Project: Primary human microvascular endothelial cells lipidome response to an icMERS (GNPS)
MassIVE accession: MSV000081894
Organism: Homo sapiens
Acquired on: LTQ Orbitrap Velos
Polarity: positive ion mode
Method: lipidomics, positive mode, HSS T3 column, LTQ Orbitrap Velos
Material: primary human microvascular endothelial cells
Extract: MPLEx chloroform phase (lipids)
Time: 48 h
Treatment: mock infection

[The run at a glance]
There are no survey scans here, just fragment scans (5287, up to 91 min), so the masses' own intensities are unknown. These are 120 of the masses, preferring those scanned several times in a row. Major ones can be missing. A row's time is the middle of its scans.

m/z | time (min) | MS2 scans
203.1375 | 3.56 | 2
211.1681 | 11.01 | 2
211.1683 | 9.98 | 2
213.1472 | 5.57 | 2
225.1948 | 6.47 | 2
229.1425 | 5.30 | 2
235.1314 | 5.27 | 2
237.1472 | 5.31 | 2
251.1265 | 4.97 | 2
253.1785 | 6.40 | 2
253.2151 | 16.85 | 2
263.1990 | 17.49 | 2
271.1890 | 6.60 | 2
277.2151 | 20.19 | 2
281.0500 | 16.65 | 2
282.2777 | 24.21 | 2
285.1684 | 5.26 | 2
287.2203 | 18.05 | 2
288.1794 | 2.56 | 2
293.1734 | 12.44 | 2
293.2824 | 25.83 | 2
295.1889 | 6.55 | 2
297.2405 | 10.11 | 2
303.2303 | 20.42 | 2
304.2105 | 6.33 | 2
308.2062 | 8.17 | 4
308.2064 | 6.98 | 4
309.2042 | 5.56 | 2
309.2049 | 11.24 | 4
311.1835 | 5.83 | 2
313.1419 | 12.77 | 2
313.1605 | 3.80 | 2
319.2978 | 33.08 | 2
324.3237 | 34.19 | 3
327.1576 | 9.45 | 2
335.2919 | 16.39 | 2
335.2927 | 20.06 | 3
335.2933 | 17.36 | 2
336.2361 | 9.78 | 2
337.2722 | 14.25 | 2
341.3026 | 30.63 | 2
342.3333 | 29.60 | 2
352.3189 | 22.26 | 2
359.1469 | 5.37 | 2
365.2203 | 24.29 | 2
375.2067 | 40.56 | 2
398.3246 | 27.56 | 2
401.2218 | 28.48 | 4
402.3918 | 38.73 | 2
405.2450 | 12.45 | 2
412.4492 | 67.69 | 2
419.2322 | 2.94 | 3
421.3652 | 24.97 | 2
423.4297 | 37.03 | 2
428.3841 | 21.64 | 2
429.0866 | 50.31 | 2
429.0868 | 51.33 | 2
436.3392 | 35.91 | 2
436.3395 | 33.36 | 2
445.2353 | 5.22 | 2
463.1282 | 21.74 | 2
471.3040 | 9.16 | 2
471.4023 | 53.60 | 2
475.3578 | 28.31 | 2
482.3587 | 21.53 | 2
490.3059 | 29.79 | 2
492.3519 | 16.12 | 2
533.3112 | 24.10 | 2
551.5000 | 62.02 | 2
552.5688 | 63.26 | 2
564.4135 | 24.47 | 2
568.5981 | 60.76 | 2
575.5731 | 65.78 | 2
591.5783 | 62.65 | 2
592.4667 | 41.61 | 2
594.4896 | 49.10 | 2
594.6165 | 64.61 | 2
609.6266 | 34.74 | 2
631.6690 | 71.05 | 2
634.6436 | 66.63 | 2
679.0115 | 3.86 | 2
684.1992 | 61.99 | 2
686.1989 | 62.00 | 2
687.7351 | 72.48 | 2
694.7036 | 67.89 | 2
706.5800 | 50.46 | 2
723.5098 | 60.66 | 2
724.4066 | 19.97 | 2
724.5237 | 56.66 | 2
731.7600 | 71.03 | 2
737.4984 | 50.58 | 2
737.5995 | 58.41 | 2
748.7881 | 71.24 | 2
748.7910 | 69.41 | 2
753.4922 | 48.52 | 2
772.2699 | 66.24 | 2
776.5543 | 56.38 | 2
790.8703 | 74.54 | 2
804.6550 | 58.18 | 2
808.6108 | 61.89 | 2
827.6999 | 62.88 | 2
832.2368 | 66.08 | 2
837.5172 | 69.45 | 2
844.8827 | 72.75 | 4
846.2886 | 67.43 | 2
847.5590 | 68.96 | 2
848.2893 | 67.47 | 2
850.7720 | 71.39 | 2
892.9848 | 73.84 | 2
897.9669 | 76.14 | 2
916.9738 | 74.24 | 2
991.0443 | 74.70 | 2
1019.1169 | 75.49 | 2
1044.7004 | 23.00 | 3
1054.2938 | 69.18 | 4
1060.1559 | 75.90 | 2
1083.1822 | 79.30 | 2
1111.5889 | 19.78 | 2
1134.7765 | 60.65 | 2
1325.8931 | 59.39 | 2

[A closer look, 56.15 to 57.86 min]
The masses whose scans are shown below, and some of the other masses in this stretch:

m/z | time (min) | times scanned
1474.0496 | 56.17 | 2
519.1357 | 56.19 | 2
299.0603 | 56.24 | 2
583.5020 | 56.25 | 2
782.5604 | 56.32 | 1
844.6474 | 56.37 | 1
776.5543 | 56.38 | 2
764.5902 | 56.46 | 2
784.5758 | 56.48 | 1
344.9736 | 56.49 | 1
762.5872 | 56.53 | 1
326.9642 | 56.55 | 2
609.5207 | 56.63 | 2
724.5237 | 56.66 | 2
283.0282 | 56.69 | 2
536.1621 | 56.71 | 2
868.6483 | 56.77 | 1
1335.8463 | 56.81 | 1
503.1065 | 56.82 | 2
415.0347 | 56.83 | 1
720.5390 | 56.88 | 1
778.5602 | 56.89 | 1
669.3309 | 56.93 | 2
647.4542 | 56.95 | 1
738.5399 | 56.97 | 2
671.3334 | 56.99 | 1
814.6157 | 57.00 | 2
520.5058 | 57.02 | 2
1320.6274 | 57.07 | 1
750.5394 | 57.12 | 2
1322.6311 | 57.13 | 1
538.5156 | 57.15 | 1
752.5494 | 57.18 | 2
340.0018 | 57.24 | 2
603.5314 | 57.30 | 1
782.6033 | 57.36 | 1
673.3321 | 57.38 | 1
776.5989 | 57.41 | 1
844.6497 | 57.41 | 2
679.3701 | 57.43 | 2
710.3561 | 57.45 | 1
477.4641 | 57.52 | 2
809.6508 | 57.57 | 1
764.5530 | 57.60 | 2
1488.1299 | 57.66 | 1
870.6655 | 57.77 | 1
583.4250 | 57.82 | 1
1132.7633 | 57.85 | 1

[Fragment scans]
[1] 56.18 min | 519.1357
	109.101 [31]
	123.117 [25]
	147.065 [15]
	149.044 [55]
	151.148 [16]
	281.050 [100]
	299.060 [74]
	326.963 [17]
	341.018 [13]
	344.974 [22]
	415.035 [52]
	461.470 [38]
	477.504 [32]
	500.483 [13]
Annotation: By mass alone: 151.148 C11H19+, 123.117 C9H15+, 109.101 C8H13+. Formula: undetermined. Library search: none.

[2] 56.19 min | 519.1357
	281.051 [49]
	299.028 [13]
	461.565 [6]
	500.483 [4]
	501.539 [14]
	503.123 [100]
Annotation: Reads as siloxane background ion. A better scan would help confirm this.

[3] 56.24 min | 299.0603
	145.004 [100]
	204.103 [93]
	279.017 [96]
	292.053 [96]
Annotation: Ion formula probably C13H16ClN2O2S+.

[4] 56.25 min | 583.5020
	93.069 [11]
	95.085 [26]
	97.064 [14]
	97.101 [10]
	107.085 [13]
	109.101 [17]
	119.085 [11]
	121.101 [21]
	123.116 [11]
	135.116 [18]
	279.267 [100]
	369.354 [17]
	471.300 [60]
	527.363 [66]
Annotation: By mass alone: 135.116 C10H15+, 123.116 C9H15+, 121.101 C9H13+, 119.085 C9H11+, 109.101 C8H13+, 107.085 C8H11+, 97.101 C7H13+, 97.064 C6H9O+, 95.085 C7H11+, 93.069 C7H9+. Formula: undetermined. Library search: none.

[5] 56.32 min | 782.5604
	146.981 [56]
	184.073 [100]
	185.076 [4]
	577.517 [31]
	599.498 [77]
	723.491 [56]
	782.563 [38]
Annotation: Composition C42H82NNaO8P+; not identified further. Likely class: Glycerophospholipids.
Assigned peaks:
782.563 = C42H82NNaO8P+ precursor
723.491 = C39H73NaO8P+ loss of C3H9N
146.981 = C2H5NaO4P+

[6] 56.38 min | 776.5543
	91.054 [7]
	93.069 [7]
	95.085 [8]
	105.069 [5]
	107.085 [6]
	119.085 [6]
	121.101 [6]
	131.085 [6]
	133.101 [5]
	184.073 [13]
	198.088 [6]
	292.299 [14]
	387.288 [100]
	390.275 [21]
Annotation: Composition C45H79NO7P+; not identified further. Likely class: Glycerophospholipids.
Assigned peaks:
390.275 = C20H41NO4P+
387.288 = C25H39O3+
292.299 = C20H38N+
198.088 = C6H17NO4P+
184.073 = C5H15NO4P+
133.101 = C10H13+
131.085 = C10H11+
121.101 = C9H13+
119.085 = C9H11+
107.085 = C8H11+
105.069 = C8H9+
95.085 = C7H11+
93.069 = C7H9+
91.054 = C7H7+

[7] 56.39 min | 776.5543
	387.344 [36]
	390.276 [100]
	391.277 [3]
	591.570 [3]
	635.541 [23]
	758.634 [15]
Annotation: A weak lead: PE O-40:7, C45H78NO7P, [M+H]+.
Assigned peaks:
635.541 = C39H74NO3P+•
387.344 = C23H47O4+

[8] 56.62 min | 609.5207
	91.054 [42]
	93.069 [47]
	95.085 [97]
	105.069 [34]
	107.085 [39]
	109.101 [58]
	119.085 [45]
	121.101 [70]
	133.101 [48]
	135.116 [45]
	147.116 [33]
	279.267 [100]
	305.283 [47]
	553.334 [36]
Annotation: Tentative formulas, best first: C41H69O3+, score 0.89. The first would be C41H68O3 as [M+H]+. If C41H69O3+: assigned ions: 305.283 C21H37O+, 279.267 C19H35O+, 147.116 C11H15+, 135.116 C10H15+, 133.101 C10H13+, 121.101 C9H13+, 119.085 C9H11+, 109.101 C8H13+, 107.085 C8H11+, 105.069 C8H9+, 95.085 C7H11+, 93.069 C7H9+, 91.054 C7H7+. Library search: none.

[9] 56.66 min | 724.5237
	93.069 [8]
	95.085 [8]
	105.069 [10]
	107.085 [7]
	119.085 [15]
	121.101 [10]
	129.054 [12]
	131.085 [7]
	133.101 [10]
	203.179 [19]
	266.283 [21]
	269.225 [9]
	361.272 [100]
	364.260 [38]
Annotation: Composition C41H75NO7P+; not identified further. Likely class: Glycerophospholipids.
Assigned peaks:
364.260 = C18H39NO4P+
361.272 = C23H37O3+
269.225 = C20H29+
266.283 = C18H36N+
203.179 = C15H23+
133.101 = C10H13+
131.085 = C10H11+
129.054 = C6H9O3+
121.101 = C9H13+
119.085 = C9H11+
107.085 = C8H11+
105.069 = C8H9+
95.085 = C7H11+
93.069 = C7H9+

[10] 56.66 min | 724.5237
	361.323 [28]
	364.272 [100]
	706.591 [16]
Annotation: Ion formula probably C41H75NO7P+. A better scan would help confirm this.

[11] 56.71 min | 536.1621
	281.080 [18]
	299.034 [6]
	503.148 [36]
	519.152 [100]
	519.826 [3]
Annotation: Reads as siloxane background ion. A better scan would help confirm this.

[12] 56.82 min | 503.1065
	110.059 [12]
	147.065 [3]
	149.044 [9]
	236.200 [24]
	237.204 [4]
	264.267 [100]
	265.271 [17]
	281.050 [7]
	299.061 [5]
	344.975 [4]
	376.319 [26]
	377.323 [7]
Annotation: Reads as siloxane background ion.

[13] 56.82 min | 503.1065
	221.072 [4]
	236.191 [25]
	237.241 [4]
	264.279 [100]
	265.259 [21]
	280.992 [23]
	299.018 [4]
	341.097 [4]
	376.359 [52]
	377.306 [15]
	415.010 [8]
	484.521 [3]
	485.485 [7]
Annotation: Reads as siloxane background ion. A better scan would help confirm this.

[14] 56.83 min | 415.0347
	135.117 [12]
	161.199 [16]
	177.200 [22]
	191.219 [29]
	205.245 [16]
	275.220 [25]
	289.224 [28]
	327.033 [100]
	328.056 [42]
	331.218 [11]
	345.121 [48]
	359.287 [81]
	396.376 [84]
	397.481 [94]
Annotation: Reads as inorganic or metal-containing ion. A better scan would help confirm this.

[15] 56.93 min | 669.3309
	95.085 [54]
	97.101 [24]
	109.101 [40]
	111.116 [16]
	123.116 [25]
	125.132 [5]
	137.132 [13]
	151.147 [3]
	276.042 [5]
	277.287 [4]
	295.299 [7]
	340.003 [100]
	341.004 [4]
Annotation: By mass alone: 137.132 C10H17+, 125.132 C9H17+, 123.116 C9H15+, 111.116 C8H15+, 109.101 C8H13+, 97.101 C7H13+, 95.085 C7H11+. Formula: undetermined. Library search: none.

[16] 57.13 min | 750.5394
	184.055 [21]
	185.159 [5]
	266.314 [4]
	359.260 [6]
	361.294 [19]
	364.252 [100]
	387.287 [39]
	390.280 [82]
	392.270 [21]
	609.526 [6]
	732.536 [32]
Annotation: A weak lead: PE O-38:6, C43H76NO7P, [M+H]+.
Assigned peaks:
387.287 = C25H39O3+

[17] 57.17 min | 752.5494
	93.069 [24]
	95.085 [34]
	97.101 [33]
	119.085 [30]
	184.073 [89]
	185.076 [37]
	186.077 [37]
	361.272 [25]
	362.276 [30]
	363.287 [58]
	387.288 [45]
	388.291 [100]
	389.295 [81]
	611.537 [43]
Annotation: By mass alone: 119.085 C9H11+, 97.101 C7H13+, 95.085 C7H11+, 93.069 C7H9+. Formula: undetermined. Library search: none.

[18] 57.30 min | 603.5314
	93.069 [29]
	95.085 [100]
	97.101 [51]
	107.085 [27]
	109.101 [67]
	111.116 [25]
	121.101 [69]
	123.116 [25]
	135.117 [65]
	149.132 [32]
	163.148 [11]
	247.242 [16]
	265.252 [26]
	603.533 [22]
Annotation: C39H71O4+; most likely C39H72O5 as [M+H-H2O]+. No structure assigned. Likely class: Glycerolipids.
Assigned peaks:
603.533 = C39H71O4+ precursor
265.252 = C18H33O+
247.242 = C18H31+
163.148 = C12H19+
149.132 = C11H17+
135.117 = C10H15+
123.116 = C9H15+
121.101 = C9H13+
111.116 = C8H15+
109.101 = C8H13+
107.085 = C8H11+
97.101 = C7H13+
95.085 = C7H11+
93.069 = C7H9+

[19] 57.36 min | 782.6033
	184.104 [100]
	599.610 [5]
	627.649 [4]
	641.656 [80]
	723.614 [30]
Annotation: Ion formula probably C45H85NO7P+. A better scan would help confirm this. Much of the strong signal is not assigned to this ion.

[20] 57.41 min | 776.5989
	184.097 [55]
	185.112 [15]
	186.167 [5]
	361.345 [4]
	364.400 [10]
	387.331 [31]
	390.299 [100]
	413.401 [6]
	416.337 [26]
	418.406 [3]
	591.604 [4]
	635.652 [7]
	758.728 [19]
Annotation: C46H82NO8+; most likely C46H81NO8 as [M+H]+. No structure assigned. A better scan would help confirm this.
Assigned peaks:
591.604 = C40H79O2+
416.337 = C23H46NO5+
390.299 = C24H40NO3+
361.345 = C25H45O+

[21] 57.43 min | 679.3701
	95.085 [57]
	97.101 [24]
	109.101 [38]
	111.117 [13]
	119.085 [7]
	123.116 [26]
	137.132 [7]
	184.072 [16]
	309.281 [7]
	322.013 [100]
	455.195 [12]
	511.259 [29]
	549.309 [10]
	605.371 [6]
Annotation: By mass alone: 137.132 C10H17+, 123.116 C9H15+, 119.085 C9H11+, 111.117 C8H15+, 109.101 C8H13+, 97.101 C7H13+, 95.085 C7H11+. Tentative formulas, best first: C42H51N2O6+, score 0.13. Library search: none.

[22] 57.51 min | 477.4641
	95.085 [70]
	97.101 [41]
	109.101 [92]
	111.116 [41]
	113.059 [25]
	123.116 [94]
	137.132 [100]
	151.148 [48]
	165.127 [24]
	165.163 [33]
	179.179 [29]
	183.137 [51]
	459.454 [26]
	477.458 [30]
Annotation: Composition C32H61O2+; not identified further.
Assigned peaks:
459.454 = C32H59O+ loss of H2O
183.137 = C11H19O2+
179.179 = C13H23+
165.163 = C12H21+
165.127 = C11H17O+
151.148 = C11H19+
137.132 = C10H17+
123.116 = C9H15+
113.059 = C6H9O2+
111.116 = C8H15+
109.101 = C8H13+
97.101 = C7H13+
95.085 = C7H11+

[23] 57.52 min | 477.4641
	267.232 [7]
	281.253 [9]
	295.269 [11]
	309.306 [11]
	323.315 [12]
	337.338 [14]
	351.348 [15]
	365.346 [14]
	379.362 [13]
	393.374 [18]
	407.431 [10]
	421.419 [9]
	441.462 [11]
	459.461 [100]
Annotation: Ion formula probably C32H61O2+. Much of the strong signal is not assigned to this ion.

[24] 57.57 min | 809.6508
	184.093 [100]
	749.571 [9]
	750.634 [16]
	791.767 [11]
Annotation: Ion formula probably C47H90N2O6P+. A better scan would help confirm this. Much of the strong signal is not assigned to this ion.

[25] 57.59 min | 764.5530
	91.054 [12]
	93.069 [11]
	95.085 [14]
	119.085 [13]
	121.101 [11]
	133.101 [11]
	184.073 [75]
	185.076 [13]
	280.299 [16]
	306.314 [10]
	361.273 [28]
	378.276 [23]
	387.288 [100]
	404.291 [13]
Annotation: ether phosphatidylcholine; PC O-36:6; C44H78NO7P; [M+H]+.
Assigned peaks:
404.291 = C21H43NO4P+
387.288 = C25H39O3+
378.276 = C19H41NO4P+
361.273 = C23H37O3+
306.314 = C21H40N+
280.299 = C19H38N+
184.073 = C5H15NO4P+
133.101 = C10H13+
121.101 = C9H13+
119.085 = C9H11+
95.085 = C7H11+
93.069 = C7H9+
91.054 = C7H7+

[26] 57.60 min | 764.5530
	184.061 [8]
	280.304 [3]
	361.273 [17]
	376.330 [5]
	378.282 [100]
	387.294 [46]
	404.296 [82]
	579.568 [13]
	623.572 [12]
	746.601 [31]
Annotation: Composition C44H79NO7P+; not identified further.

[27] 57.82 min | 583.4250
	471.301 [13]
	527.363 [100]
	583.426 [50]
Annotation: C37H60O3P+; most likely C37H59O3P as [M+H]+. No structure assigned. Likely class: Benzene and substituted derivatives. A better scan would help confirm this.
Ranked candidates for C37H59O3P [M+H]+:
CCCCC(CC)COP1Oc2c(cc(C(C)(C)C)cc2C(C)(C)C)Cc2cc(C(C)(C)C)cc(C(C)(C)C)c2O1 (14%)
CCCCCCCCOP1Oc2c(cc(C(C)(C)C)cc2C(C)(C)C)Cc2cc(C(C)(C)C)cc(C(C)(C)C)c2O1 (8%)
not listed (78%)
Assigned peaks:
583.426 = C37H60O3P+ precursor
527.363 = C33H52O3P+ loss of C4H8
471.301 = C29H44O3P+

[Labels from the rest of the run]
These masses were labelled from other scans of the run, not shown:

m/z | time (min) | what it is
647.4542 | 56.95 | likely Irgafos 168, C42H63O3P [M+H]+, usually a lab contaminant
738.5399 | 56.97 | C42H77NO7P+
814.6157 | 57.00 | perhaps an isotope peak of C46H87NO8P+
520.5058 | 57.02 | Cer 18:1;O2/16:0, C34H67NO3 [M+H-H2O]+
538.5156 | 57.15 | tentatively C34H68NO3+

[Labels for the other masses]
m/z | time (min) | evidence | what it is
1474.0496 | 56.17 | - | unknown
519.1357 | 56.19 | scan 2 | probably a siloxane background ion
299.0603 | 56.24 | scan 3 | tentatively C13H16ClN2O2S+
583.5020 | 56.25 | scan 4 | unknown
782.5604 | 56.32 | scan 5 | C42H82NNaO8P+
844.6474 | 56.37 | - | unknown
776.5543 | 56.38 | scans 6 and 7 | tentatively PE O-40:7, C45H78NO7P [M+H]+
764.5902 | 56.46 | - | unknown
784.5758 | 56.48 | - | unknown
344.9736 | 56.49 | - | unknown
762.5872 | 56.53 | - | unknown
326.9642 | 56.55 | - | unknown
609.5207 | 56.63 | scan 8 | unknown
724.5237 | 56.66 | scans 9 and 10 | C41H75NO7P+
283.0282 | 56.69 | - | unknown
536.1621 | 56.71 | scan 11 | probably a siloxane background ion
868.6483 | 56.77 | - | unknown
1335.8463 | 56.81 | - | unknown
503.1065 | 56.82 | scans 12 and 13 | probably a siloxane background ion
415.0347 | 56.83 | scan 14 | probably an inorganic or metal-containing ion
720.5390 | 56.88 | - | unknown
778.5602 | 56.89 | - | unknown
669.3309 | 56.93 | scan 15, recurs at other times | unknown (perhaps background, or a peak's tail)
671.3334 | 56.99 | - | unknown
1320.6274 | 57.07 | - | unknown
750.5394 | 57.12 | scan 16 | tentatively PE O-38:6, C43H76NO7P [M+H]+
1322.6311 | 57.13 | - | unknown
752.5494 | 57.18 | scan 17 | unknown
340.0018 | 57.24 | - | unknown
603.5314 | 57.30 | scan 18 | probably C39H72O5 [M+H-H2O]+
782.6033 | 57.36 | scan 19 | tentatively C45H85NO7P+ (the spectrum may be mixed)
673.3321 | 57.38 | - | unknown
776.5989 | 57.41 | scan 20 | probably C46H81NO8 [M+H]+
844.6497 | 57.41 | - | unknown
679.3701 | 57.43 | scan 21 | unknown
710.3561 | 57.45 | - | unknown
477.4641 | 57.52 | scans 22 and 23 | C32H61O2+
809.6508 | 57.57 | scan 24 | tentatively C47H90N2O6P+ (the spectrum may be mixed)
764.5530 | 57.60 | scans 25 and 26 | PC O-36:6, C44H78NO7P [M+H]+
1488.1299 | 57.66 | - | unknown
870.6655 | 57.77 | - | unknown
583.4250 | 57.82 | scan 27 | probably C37H59O3P [M+H]+
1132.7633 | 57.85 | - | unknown